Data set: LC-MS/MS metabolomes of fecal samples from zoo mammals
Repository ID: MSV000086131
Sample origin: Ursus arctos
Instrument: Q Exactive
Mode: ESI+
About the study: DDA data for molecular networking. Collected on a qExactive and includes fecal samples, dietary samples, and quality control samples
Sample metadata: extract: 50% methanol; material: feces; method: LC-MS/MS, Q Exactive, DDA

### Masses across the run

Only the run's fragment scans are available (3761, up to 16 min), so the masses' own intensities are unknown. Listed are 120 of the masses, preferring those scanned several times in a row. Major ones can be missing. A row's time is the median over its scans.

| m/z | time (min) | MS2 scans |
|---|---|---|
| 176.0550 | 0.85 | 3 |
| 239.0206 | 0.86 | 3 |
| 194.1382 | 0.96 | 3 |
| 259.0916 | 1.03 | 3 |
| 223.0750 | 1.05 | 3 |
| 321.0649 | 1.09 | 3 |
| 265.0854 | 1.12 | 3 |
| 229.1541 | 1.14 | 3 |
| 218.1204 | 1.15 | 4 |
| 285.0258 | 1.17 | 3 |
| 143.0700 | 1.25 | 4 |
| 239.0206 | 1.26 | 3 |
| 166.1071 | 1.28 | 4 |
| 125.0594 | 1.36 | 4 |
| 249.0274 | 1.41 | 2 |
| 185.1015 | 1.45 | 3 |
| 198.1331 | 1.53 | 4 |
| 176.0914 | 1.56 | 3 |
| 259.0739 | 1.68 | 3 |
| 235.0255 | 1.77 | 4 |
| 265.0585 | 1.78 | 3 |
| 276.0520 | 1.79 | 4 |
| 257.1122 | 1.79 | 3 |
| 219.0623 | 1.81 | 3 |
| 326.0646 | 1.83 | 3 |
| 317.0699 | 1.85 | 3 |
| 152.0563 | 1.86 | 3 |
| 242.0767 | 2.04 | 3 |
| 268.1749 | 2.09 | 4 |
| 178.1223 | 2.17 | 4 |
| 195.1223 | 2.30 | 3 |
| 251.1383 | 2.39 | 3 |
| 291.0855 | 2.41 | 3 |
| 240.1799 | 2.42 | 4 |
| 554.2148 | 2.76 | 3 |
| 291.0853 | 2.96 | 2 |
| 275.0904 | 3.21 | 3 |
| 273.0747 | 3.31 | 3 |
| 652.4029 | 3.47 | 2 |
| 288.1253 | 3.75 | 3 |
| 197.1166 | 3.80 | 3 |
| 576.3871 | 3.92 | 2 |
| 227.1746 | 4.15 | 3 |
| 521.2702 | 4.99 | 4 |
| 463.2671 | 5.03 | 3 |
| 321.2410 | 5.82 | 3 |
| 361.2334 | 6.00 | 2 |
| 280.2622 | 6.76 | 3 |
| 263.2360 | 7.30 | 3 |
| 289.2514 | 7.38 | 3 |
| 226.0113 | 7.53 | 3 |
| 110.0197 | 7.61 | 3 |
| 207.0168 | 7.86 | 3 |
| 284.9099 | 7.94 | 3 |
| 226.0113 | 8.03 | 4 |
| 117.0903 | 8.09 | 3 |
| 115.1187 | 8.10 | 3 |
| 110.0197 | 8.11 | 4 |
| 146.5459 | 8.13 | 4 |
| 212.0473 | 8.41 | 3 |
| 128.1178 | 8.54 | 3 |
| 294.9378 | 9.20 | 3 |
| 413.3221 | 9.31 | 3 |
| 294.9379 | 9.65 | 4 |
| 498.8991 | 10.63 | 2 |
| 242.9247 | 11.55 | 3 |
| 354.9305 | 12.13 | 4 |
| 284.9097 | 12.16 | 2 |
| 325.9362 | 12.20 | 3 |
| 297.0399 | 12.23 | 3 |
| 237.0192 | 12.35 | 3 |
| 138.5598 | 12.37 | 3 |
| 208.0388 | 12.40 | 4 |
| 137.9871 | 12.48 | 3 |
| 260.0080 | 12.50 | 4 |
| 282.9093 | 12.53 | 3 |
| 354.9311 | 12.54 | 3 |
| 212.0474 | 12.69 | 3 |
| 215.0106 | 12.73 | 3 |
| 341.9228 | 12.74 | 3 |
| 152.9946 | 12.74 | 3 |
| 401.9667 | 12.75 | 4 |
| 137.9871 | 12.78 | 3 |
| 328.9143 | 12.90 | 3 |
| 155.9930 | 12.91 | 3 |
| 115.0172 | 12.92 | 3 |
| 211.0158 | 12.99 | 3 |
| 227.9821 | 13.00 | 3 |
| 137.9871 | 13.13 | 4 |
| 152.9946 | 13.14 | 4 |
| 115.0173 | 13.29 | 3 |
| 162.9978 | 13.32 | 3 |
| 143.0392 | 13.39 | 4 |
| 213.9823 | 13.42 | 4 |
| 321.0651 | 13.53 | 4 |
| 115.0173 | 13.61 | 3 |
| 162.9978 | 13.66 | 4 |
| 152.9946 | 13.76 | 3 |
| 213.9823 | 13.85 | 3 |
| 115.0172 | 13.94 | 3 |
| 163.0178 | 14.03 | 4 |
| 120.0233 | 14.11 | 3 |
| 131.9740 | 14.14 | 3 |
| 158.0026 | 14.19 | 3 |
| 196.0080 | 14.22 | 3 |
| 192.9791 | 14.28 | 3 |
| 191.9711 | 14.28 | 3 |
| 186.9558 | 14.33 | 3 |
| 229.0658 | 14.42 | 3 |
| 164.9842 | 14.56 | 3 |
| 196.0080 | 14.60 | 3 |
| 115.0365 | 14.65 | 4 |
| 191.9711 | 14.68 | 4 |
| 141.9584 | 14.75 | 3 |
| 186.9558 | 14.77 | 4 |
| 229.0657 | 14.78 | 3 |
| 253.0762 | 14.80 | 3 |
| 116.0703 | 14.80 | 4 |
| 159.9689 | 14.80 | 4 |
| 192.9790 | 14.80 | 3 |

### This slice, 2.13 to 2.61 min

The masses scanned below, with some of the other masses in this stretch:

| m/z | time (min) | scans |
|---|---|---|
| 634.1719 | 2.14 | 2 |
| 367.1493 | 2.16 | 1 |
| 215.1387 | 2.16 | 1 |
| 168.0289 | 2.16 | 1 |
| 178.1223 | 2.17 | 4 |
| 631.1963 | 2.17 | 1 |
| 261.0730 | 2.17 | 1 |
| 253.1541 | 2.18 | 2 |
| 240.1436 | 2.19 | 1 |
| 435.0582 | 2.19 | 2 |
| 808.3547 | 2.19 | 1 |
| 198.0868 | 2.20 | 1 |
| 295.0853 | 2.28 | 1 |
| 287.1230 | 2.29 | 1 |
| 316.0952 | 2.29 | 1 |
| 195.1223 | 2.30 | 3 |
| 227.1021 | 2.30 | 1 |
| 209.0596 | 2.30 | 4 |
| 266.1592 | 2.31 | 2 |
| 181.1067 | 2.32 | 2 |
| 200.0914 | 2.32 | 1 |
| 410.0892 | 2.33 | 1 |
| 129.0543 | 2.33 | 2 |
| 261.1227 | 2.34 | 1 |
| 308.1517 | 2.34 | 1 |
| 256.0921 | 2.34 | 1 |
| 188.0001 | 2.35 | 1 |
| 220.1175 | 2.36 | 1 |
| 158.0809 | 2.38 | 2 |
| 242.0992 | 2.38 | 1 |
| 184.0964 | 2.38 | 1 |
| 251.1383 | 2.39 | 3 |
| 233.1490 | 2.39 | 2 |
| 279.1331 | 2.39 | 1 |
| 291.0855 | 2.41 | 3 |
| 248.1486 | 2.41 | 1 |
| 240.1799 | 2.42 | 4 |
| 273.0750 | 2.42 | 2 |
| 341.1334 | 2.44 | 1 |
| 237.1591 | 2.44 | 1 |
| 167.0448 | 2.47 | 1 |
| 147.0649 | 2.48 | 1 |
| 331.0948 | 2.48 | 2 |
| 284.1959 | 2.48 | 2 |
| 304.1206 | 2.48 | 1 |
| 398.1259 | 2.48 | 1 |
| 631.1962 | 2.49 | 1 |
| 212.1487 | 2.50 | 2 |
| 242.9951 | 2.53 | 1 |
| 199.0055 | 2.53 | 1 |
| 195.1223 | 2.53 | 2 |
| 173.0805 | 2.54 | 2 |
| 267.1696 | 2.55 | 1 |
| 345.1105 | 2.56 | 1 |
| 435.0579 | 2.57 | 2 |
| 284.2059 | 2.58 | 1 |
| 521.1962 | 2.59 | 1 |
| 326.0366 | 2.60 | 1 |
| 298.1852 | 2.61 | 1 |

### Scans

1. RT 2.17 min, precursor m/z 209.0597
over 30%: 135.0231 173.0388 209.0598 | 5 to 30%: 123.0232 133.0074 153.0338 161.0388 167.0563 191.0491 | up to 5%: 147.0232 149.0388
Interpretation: Losses from the precursor: H2O to 191.0491, 2 H2O to 173.0388.

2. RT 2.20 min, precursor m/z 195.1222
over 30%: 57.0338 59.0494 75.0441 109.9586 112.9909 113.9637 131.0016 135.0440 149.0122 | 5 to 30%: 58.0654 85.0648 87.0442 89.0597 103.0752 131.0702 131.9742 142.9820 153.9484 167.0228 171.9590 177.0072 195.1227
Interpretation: Best ion formula, uncertain: C8H19O5+. Some main peaks are unassigned, so the spectrum may be mixed.

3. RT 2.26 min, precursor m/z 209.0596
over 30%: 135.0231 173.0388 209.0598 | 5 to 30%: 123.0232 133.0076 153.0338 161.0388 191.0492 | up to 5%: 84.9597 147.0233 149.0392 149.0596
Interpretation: Candidate ion formulas, none certain: C14H9O2+, score 0.80. Losses from the precursor: H2O to 191.0492, 2 H2O to 173.0388.

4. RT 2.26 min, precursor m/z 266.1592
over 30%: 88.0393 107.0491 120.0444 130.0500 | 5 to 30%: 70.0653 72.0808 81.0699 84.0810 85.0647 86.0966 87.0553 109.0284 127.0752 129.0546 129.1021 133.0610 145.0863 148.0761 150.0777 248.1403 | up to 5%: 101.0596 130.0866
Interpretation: Losses from the precursor: C6H12O6 to 86.0966. By mass alone: 145.0863 C7H13O3+, 129.1021 C6H13N2O+, 107.0491 C7H7O+, 88.0393 C3H6NO2+, 87.0553 C3H7N2O+, 86.0966 C5H12N+, 85.0647 C5H9O+, 84.0810 C5H10N+, 81.0699 C6H9+, 72.0808 C4H10N+, 70.0653 C4H8N+. Possible markers: 86.0966 (leucine or isoleucine immonium), 70.0653 (proline immonium).

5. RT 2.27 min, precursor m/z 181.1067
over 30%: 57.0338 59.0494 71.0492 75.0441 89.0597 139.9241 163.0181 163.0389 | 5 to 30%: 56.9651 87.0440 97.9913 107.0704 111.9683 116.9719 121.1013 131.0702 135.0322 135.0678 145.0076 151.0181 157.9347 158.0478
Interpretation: Ion C7H17O5+, likely [M+H]+ of C7H16O5; structure open. A better scan would help confirm this.
Assigned peaks:
131.0702 C6H11O3+
107.0704 C4H11O3+ loss of C3H6O2
89.0597 C4H9O2+ loss of C3H8O3
87.0440 C4H7O2+
75.0441 C3H7O2+
71.0492 C4H7O+
59.0494 C3H7O+
57.0338 C3H5O+

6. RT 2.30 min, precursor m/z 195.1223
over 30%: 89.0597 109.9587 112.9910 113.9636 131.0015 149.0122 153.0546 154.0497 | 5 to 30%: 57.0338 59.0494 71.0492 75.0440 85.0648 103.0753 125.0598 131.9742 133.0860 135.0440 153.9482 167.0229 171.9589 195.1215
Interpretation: Best ion formula, uncertain: C8H19O5+. Some main peaks are unassigned, so the spectrum may be mixed.

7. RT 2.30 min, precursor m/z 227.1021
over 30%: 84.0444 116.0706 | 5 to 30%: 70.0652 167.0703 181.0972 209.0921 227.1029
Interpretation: Putatively PyroGlu-Pro (C10H14N2O4, [M+H]+): O=C(O)C1CCCN1C(=O)C1CCC(=O)N1 Isomers are not excluded.
Assigned peaks:
227.1029 C10H15N2O4+ precursor
209.0921 C10H13N2O3+ loss of H2O
181.0972 C9H13N2O2+ loss of CH2O2
167.0703 C9H11O3+ loss of CH4N2O
116.0706 C5H10NO2+
84.0444 C4H6NO+
70.0652 C4H8N+ pyrrolinium (proline/pyrrolidine immonium)

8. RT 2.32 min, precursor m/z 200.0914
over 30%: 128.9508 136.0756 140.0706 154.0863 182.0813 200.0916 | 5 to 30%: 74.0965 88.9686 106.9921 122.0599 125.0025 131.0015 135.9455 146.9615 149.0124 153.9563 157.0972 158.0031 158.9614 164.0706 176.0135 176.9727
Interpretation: Composition C9H14NO4+; not identified further.
Assigned peaks:
200.0916 C9H14NO4+ precursor
182.0813 C9H12NO3+ loss of H2O
164.0706 C9H10NO2+ loss of 2 H2O
154.0863 C8H12NO2+ loss of CH2O2
140.0706 C7H10NO2+ loss of C2H4O2
136.0756 C8H10NO+ loss of CH2O2 + H2O
122.0599 C7H8NO+ loss of C2H6O3

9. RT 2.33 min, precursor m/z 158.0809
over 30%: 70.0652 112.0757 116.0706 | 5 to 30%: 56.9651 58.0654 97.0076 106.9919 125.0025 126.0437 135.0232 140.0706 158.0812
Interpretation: [M+H]+ of C7H11NO3, probably N-acetylproline, CC(=O)N1CCCC1C(=O)O. Class: Carboxylic acids and derivatives.
Structure candidates for C7H11NO3 [M+H]+, most likely first:
N-acetylproline, CC(=O)N1CCCC1C(=O)O (77%)
2-acetamidopent-4-enoic acid, C=CCC(NC(C)=O)C(=O)O (3%)
none of these (20%)
Assigned peaks:
158.0812 C7H12NO3+ precursor
140.0706 C7H10NO2+ loss of H2O
116.0706 C5H10NO2+ loss of C2H2O
112.0757 C6H10NO+ loss of CH2O2
70.0652 C4H8N+ pyrrolinium (proline/pyrrolidine immonium)
58.0654 C3H8N+

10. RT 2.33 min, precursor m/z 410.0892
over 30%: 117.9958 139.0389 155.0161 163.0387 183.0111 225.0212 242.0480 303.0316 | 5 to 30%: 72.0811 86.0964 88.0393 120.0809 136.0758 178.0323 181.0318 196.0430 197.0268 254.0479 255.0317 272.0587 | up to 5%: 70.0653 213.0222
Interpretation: The ion is best explained as C18H20NO8S+.
Assigned peaks:
303.0316 C15H11O5S+
272.0587 C11H14NO5S+
255.0317 C11H11O5S+
254.0479 C11H12NO4S+
242.0480 C10H12NO4S+
225.0212 C10H9O4S+
213.0222 C9H9O4S+
197.0268 C9H9O3S+
196.0430 C9H10NO2S+
183.0111 C8H7O3S+
181.0318 C9H9O2S+
178.0323 C9H8NOS+
163.0387 C9H7O3+
155.0161 C7H7O2S+
139.0389 C7H7O3+

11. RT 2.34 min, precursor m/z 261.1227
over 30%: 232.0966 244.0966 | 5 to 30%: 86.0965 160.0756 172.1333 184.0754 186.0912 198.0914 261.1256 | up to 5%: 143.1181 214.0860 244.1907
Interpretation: Level 3: related to the [M+NH4]+ ion of Piperine, O=C(C=CC=Cc1ccc2c(c1)OCO2)N1CCCCC1, with -C3H6 (-42.0470 Da). 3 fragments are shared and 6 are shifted. So [M+NH4]+ of C14H13NO3. The link is tentative.
Assigned peaks:
261.1256 C14H17N2O3+ precursor
244.0966 C14H14NO3+ loss of NH3
232.0966 C13H14NO3+ loss of CH3N
214.0860 C13H12NO2+ loss of CH5NO
198.0914 C13H12NO+ loss of CH5NO2
186.0912 C12H12NO+ loss of C2H5NO2
184.0754 C12H10NO+ loss of C2H7NO2
160.0756 C10H10NO+

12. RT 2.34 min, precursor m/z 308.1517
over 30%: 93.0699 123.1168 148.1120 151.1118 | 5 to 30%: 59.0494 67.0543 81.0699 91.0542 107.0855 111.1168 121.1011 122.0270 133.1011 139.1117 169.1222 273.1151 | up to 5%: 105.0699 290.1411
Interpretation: Formula only (level 4): C13H25NO5S, [M+H]+.
Assigned peaks:
290.1411 C13H24NO4S+ loss of H2O
273.1151 C13H21O4S+ loss of H2O + NH3
169.1222 C10H17O2+
151.1118 C10H15O+
148.1120 C10H14N+
139.1117 C9H15O+
133.1011 C10H13+
123.1168 C9H15+
122.0270 C3H8NO2S+
121.1011 C9H13+
111.1168 C8H15+
107.0855 C8H11+
105.0699 C8H9+
93.0699 C7H9+
91.0542 C7H7+
81.0699 C6H9+
67.0543 C5H7+
59.0494 C3H7O+

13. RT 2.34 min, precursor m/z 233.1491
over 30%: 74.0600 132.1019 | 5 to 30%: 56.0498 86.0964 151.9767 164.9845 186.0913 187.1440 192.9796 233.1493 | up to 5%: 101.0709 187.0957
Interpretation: Ion C10H21N2O4+, likely [M+H]+ of C10H20N2O4; structure open.
Assigned peaks:
233.1493 C10H21N2O4+ precursor
187.1440 C9H19N2O2+ loss of CH2O2
132.1019 C6H14NO2+
101.0709 C4H9N2O+
86.0964 C5H12N+
74.0600 C3H8NO+
56.0498 C3H6N+

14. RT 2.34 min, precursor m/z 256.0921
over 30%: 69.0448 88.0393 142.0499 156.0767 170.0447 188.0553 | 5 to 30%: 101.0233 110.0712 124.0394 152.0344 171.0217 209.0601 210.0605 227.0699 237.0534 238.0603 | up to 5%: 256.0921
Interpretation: Ion C10H14N3O5+, likely [M+H]+ of C10H13N3O5; structure open.
Structure candidates for C10H13N3O5 [M+H]+, most likely first:
2-(3-imidazol-1-ylpropanoylamino)butanedioic acid, O=C(O)CC(NC(=O)CCn1ccnc1)C(=O)O (in silico) (9%)
2-(3-pyrazol-1-ylpropanoylamino)butanedioic acid, O=C(O)CC(NC(=O)CCn1cccn1)C(=O)O (5%)
none of these (86%)
Assigned peaks:
256.0921 C10H14N3O5+ precursor
188.0553 C7H10NO5+ loss of C3H4N2
170.0447 C7H8NO4+ loss of C3H6N2O
156.0767 C6H10N3O2+
152.0344 C7H6NO3+
142.0499 C6H8NO3+
124.0394 C6H6NO2+
110.0712 C5H8N3+
101.0233 C4H5O3+
88.0393 C3H6NO2+
69.0448 C3H5N2+

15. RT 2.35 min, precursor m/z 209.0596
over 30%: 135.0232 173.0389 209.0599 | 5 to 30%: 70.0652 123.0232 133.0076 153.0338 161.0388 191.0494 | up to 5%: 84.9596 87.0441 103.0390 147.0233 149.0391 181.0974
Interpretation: Reads as calcium adduct ion (CaC8H13N2O2+). A better scan would help confirm this.

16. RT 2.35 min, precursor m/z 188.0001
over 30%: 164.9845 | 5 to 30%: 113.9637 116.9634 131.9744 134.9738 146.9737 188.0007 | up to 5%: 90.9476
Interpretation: Reads as inorganic or metal-containing ion.

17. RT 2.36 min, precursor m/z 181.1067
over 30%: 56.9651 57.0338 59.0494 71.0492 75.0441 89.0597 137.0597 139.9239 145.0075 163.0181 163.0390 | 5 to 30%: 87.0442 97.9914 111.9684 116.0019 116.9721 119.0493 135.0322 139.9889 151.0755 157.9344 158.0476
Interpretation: Ion C7H17O5+, likely [M+H]+ of C7H16O5; structure open. Some main peaks are unassigned, so the spectrum may be mixed.

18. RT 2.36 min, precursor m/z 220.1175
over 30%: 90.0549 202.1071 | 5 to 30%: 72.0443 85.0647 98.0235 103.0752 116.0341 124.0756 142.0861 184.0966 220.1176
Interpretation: Level 2: pantothenic acid | C9H17NO5 | [M+H]+ | CC(C)(CO)C(O)C(=O)NCCC(=O)O Regioisomers cannot be ruled out by MS2.
Assigned peaks:
220.1176 C9H18NO5+ precursor
202.1071 C9H16NO4+ loss of H2O
184.0966 C9H14NO3+ loss of 2 H2O
142.0861 C7H12NO2+ loss of C2H6O3
124.0756 C7H10NO+
116.0341 C4H6NO3+
103.0752 C5H11O2+
98.0235 C4H4NO2+
90.0549 C3H8NO2+
85.0647 C5H9O+
72.0443 C3H6NO+

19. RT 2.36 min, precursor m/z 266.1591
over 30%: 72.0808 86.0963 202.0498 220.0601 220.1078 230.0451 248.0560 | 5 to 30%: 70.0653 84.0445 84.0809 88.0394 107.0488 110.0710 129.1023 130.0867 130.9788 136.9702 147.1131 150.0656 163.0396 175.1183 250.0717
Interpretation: Best ion formula, uncertain: C11H24NO6+. This ion alone may not settle the call. Some main peaks are unassigned, so the spectrum may be mixed.

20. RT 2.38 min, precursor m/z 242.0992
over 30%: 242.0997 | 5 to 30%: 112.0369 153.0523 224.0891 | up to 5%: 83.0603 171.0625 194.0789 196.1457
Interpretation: Appears at about the same time as scan 18, and together they fit one molecule, C9H17NO5, as [M+H]+ there and [M+Na]+ here. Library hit: pantothenic acid; C9H17NO5; [M+Na]+; CC(C)(CO)C(O)C(=O)NCCC(=O)O. Belongs to Organic oxygen compounds / Organooxygen compounds.
Assigned peaks:
242.0997 C9H17NNaO5+ precursor
224.0891 C9H15NNaO4+ loss of H2O
194.0789 C8H13NNaO3+ loss of CH4O2
171.0625 C6H12NaO4+ loss of C3H5NO
153.0523 C6H10NaO3+ loss of C3H7NO2
112.0369 C3H7NNaO2+

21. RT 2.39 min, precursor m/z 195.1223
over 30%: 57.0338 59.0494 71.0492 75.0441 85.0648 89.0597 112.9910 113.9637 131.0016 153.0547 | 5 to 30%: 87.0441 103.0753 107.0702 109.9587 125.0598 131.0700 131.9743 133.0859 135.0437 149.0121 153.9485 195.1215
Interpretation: Ion C8H19O5+, likely [M+H]+ of C8H18O5; structure open.
Structure candidates for C8H18O5 [M+H]+, most likely first:
3-(2,3-dimethoxypropoxy)propane-1,2-diol, COCC(COCC(O)CO)OC (14%)
3-(3-hydroxy-2-methoxypropoxy)-2-methoxypropan-1-ol, COC(CO)COCC(CO)OC (5%)
1-(2-hydroxy-3-methoxypropoxy)-3-methoxypropan-2-ol, COCC(O)COCC(O)COC (4%)
2-(1-hydroxy-3-methoxypropan-2-yl)oxy-3-methoxypropan-1-ol, COCC(CO)OC(CO)COC (3%)
3-(1,3-dimethoxypropan-2-yloxy)propane-1,2-diol, COCC(COC)OCC(O)CO (3%)
none of these (71%)
Assigned peaks:
195.1215 C8H19O5+ precursor
133.0859 C6H13O3+ loss of C2H6O2
131.0700 C6H11O3+
125.0598 C7H9O2+
107.0702 C4H11O3+ loss of C4H8O2
103.0753 C5H11O2+ loss of C3H8O3
89.0597 C4H9O2+
87.0441 C4H7O2+
85.0648 C5H9O+
75.0441 C3H7O2+
71.0492 C4H7O+
59.0494 C3H7O+
57.0338 C3H5O+

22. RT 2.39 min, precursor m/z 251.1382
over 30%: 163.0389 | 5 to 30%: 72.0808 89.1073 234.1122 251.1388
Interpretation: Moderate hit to Caffeoyl putrescin, NCCCCNC(=O)C=Cc1ccc(O)c(O)c1; C13H18N2O3 as [M+H]+. The formula is firmer than the structure. (Phenylpropanoids and polyketides / Cinnamic acids and derivatives).
Assigned peaks:
251.1388 C13H19N2O3+ precursor
234.1122 C13H16NO3+ loss of NH3
163.0389 C9H7O3+ loss of C4H12N2
89.1073 C4H13N2+
72.0808 C4H10N+

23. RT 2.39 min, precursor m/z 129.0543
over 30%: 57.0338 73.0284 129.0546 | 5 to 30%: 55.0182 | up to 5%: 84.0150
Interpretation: Composition C6H9O3+; not identified further.
Assigned peaks:
129.0546 C6H9O3+ precursor
73.0284 C3H5O2+ loss of C3H4O
57.0338 C3H5O+ loss of C3H4O2
55.0182 C3H3O+ loss of C3H6O2

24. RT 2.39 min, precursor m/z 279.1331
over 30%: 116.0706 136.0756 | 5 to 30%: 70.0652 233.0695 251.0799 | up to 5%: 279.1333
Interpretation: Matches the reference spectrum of tyrosyl-proline. Formula C14H18N2O4, ion [M+H]+, structure NC(Cc1ccc(O)cc1)C(=O)N1CCCC1C(=O)O. (Organic acids and derivatives / Carboxylic acids and derivatives).
Assigned peaks:
279.1333 C14H19N2O4+ precursor
136.0756 C8H10NO+ tyrosine immonium
116.0706 C5H10NO2+
70.0652 C4H8N+ pyrrolinium (proline/pyrrolidine immonium)

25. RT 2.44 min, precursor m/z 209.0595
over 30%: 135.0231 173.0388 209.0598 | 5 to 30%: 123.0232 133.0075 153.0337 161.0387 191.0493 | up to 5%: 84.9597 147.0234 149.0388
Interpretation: Candidate ion formulas, none certain: C14H9O2+, score 0.84. Losses from the precursor: H2O to 191.0493, 2 H2O to 173.0388.

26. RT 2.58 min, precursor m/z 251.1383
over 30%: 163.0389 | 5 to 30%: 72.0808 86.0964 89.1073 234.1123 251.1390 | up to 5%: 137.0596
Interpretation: Tentative: Caffeoyl putrescin (C13H18N2O3, [M+H]+), NCCCCNC(=O)C=Cc1ccc(O)c(O)c1, or a close isomer. Class: Phenylpropanoids and polyketides > Cinnamic acids and derivatives.
Assigned peaks:
251.1390 C13H19N2O3+ precursor
234.1123 C13H16NO3+ loss of NH3
163.0389 C9H7O3+ loss of C4H12N2
89.1073 C4H13N2+
72.0808 C4H10N+

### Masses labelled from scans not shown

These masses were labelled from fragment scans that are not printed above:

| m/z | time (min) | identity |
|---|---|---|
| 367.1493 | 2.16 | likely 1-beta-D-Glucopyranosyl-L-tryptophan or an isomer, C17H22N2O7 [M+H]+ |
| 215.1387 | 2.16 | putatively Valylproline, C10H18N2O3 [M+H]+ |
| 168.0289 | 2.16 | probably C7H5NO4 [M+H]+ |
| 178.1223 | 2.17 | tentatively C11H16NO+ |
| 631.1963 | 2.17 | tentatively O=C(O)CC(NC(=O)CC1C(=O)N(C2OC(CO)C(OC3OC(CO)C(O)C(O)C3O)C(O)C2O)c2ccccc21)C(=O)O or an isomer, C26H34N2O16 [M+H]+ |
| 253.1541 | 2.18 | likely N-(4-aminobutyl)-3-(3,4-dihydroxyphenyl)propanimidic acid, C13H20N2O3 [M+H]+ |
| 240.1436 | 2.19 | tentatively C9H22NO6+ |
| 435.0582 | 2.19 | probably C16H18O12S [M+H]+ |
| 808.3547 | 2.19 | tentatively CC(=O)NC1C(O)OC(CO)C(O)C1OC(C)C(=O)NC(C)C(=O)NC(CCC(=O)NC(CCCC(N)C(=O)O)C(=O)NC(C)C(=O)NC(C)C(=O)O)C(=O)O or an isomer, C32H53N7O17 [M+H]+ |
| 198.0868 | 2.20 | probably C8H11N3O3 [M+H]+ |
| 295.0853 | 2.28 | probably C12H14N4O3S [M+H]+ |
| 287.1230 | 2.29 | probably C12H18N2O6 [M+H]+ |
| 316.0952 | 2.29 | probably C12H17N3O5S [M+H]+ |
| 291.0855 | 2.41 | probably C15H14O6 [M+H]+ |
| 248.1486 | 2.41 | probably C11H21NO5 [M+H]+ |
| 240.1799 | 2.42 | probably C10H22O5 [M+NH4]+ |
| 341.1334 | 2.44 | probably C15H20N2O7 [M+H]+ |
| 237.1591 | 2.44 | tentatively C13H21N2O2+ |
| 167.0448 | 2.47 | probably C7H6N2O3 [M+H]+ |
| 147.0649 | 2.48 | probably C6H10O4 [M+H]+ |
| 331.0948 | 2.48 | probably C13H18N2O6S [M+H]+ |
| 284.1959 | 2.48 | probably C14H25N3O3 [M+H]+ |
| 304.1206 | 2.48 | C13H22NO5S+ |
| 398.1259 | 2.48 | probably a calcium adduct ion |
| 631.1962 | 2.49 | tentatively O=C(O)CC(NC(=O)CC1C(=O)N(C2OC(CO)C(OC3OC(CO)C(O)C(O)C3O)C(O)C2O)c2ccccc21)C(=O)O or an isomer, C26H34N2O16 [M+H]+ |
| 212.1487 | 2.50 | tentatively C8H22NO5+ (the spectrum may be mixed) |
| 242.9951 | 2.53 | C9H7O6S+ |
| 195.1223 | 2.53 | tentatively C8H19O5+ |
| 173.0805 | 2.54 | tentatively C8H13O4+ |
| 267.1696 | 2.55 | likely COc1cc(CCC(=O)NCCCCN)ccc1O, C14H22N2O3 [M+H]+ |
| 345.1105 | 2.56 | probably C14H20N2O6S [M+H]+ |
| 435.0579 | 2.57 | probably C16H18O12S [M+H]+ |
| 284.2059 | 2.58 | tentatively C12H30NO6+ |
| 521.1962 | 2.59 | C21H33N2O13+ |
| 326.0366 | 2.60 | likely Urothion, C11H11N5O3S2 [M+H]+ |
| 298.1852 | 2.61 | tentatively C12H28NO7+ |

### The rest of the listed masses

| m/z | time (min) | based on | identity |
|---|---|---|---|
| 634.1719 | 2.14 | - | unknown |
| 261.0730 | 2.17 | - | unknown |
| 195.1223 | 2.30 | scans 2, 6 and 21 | probably C8H18O5 [M+H]+ |
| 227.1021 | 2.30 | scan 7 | putatively PyroGlu-Pro, C10H14N2O4 [M+H]+ |
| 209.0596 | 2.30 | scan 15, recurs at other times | probably a calcium adduct ion (perhaps background, or a peak's tail) |
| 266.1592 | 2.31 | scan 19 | tentatively C11H24NO6+ (the spectrum may be mixed) |
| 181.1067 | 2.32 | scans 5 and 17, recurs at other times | probably C7H16O5 [M+H]+ (perhaps background, or a peak's tail) |
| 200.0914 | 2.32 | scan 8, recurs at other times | C9H14NO4+ (perhaps background, or a peak's tail) |
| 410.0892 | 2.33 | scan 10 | C18H20NO8S+ |
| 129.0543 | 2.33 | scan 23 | C6H9O3+ |
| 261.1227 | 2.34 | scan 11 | probably C14H13NO3 [M+NH4]+ |
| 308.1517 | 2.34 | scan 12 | probably C13H25NO5S [M+H]+ |
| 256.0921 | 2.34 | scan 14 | probably C10H13N3O5 [M+H]+ |
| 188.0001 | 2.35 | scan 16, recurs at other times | probably an inorganic or metal-containing ion (perhaps background, or a peak's tail) |
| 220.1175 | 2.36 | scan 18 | putatively pantothenic acid, C9H17NO5 [M+H]+ |
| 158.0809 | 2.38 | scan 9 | likely N-acetylproline, C7H11NO3 [M+H]+ |
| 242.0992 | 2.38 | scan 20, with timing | probably [M+Na]+ of the molecule that gives 220.1175 (putatively pantothenic acid) |
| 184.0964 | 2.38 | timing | probably [M+H-2H2O]+ of the molecule that gives 220.1175 (putatively pantothenic acid) |
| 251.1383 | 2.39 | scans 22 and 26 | tentatively Caffeoyl putrescin or an isomer, C13H18N2O3 [M+H]+ |
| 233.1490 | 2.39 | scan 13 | probably C10H20N2O4 [M+H]+ |
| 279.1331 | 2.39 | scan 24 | putatively tyrosyl-proline, C14H18N2O4 [M+H]+ |
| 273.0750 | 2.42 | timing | probably [M+H-H2O]+ of the molecule that gives 291.0855 (C15H14O6) |
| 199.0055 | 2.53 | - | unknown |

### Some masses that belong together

- At 2.36 min, 3 masses probably come from one molecule, putatively pantothenic acid (C9H17NO5): 220.1175 [M+H]+, 242.0992 [M+Na]+ and 184.0964 [M+H-2H2O]+.
- At 2.41 min, 2 masses probably come from one molecule, C15H14O6: 291.0855 [M+H]+ and 273.0750 [M+H-H2O]+.